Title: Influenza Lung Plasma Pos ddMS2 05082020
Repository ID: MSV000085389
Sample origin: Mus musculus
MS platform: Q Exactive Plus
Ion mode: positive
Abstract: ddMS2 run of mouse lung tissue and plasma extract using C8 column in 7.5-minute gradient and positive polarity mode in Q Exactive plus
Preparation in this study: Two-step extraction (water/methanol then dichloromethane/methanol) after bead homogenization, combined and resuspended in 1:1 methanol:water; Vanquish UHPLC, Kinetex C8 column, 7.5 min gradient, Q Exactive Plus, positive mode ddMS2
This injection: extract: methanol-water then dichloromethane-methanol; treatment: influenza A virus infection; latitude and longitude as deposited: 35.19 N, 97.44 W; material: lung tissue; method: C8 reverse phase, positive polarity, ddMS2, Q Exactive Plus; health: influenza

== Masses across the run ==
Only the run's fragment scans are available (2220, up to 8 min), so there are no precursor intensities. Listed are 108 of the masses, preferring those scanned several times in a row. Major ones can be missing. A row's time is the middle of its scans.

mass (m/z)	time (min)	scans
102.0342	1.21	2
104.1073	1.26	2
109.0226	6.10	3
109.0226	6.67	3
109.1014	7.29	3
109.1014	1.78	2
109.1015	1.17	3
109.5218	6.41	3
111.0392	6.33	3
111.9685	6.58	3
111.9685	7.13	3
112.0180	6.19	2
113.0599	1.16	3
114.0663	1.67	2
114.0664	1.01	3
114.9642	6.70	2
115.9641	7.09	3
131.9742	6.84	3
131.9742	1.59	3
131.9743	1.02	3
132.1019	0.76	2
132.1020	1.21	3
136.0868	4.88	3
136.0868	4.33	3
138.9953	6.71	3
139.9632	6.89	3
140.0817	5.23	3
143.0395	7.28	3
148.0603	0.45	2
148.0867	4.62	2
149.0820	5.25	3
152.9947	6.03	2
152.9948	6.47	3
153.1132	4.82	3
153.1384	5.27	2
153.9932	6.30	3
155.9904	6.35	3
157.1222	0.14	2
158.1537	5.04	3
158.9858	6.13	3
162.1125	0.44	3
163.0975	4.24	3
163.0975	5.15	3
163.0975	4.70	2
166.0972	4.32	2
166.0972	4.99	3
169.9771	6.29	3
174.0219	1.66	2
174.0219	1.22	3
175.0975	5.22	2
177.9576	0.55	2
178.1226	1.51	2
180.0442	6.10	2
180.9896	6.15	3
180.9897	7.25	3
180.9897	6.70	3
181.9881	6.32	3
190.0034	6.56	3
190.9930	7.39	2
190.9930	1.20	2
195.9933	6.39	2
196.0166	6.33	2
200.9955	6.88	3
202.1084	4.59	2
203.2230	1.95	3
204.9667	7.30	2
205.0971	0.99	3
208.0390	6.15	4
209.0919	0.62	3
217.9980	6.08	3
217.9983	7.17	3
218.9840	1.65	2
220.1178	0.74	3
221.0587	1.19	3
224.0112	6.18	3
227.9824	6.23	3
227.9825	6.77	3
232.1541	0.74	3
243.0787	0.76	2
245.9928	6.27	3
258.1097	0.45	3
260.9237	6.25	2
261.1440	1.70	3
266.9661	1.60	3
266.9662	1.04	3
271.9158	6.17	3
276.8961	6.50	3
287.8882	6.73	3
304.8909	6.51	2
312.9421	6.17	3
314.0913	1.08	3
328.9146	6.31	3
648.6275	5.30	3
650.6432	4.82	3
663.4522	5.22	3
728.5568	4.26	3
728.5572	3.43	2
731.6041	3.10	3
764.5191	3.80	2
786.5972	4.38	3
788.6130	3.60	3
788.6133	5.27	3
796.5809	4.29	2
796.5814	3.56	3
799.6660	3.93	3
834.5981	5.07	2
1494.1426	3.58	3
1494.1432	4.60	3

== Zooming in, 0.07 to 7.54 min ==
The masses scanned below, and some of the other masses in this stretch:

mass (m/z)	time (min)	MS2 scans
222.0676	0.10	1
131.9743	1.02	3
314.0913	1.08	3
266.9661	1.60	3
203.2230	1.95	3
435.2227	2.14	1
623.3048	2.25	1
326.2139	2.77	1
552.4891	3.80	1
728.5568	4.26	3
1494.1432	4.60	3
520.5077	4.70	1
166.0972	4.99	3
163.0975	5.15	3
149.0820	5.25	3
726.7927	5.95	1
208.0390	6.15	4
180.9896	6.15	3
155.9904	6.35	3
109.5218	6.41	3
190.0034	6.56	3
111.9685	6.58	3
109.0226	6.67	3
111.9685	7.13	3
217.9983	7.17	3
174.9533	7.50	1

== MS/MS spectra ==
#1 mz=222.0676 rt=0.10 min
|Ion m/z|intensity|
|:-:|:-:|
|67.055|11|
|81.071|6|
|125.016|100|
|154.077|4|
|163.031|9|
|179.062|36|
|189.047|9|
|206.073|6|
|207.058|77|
Tentative composition C12H13ClNO+. Estimated probability 0.54.
Fragment ions: 179.062 C11H12Cl+ (HNCO lost) | 163.031 C10H8Cl+ (C2H5NO lost) | 125.016 C7H6Cl+ (C5H7NO lost) | 81.071 C6H9+ | 67.055 C5H7+

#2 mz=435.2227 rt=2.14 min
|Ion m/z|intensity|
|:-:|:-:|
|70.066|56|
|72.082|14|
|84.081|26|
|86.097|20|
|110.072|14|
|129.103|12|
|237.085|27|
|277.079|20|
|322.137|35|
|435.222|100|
Small ions: 110.072 C5H8N3+, 86.097 C5H12N+, 84.081 C5H10N+, 72.082 C4H10N+, 70.066 C4H8N+.

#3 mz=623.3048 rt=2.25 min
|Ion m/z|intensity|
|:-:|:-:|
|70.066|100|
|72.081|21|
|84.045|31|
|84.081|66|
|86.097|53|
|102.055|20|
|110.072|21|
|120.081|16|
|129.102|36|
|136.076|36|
Tentative composition C28H43N6O10+. This spectrum alone may not be enough to confirm it. Estimated probability 0.58.
Fragment ions: 136.076 C8H10NO+ | 129.102 C6H13N2O+ | 120.081 C8H10N+ | 110.072 C5H8N3+ | 102.055 C4H8NO2+ | 86.097 C5H12N+ | 84.081 C5H10N+ | 84.045 C4H6NO+ | 72.081 C4H10N+ | 70.066 C4H8N+

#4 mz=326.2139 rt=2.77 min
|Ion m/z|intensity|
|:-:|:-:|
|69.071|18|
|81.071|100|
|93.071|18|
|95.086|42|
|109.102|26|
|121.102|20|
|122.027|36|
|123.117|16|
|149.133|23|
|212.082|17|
[M+H]+ of C18H31NO2S; best candidate, uncertain: S-farnesylcysteine, CC(C)=CCCC(C)=CCCC(C)=CCSCC(N)C(=O)O. Estimated probability 0.70. Class: Prenol lipids.
Fragment ions: 149.133 C11H17+ | 123.117 C9H15+ | 122.027 C3H8NO2S+ | 121.102 C9H13+ | 109.102 C8H13+ | 95.086 C7H11+ | 93.071 C7H9+ | 81.071 C6H9+ | 69.071 C5H9+
Chance of each structure for C18H31NO2S [M+H]+: 0.70 S-farnesylcysteine, CC(C)=CCCC(C)=CCCC(C)=CCSCC(N)C(=O)O | 0.08 CC(C)=CCCC(C)=CCCC(C)=CCNC(CS)C(=O)O | 0.22 other

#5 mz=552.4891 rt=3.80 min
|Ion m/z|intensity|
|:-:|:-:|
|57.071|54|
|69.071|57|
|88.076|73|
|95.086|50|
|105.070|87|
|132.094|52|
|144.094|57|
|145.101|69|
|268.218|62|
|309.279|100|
Small ions: 145.101 C11H13+, 105.070 C8H9+, 95.086 C7H11+, 88.076 C4H10NO+, 69.071 C5H9+, 57.071 C4H9+. Tentative formulas, best first: C34H67NO2P+ 0.08.

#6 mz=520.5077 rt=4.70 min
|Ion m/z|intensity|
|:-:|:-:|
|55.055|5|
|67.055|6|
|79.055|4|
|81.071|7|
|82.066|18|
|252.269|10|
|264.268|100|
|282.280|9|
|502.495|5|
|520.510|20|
The ion is C34H66NO2+.

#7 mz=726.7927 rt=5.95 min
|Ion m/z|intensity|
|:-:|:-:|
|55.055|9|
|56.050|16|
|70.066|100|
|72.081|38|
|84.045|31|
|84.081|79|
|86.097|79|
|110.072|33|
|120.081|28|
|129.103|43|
Small ions: 120.081 C8H10N+, 110.072 C5H8N3+, 86.097 C5H12N+, 84.081 C5H10N+, 84.045 C4H6NO+, 72.081 C4H10N+, 70.066 C4H8N+, 56.050 C3H6N+, 55.055 C4H7+.

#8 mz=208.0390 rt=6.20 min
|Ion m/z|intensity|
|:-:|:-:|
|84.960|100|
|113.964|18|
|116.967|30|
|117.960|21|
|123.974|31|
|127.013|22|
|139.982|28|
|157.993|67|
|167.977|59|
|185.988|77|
Likely inorganic or metal-containing ion. Estimated probability 0.80.

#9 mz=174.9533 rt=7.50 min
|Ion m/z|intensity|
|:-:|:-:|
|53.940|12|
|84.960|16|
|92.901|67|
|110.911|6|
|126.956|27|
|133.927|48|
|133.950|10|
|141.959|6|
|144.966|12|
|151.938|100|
Likely inorganic or metal-containing ion. Estimated probability 0.80.

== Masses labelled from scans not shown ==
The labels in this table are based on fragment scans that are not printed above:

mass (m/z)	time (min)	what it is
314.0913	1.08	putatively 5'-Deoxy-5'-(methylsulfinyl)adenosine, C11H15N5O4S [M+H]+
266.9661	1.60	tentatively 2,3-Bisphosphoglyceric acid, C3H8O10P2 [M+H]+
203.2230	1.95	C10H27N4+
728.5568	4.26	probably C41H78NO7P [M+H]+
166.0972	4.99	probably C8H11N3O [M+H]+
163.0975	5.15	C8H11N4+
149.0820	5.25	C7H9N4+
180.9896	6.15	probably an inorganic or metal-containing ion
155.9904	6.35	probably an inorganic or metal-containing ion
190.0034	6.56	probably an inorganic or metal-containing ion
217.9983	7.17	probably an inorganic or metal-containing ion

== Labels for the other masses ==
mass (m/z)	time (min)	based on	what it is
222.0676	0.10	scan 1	tentatively C12H13ClNO+
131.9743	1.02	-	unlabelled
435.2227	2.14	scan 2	unlabelled
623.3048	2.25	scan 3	tentatively C28H43N6O10+
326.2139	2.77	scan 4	tentatively S-farnesylcysteine, C18H31NO2S [M+H]+
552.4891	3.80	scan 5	unlabelled
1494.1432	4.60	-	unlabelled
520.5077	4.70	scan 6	probably C34H66NO2+
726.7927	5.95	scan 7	unlabelled
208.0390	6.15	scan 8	probably an inorganic or metal-containing ion
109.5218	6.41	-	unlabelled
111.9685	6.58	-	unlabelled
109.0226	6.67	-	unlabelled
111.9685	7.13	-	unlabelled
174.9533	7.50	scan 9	probably an inorganic or metal-containing ion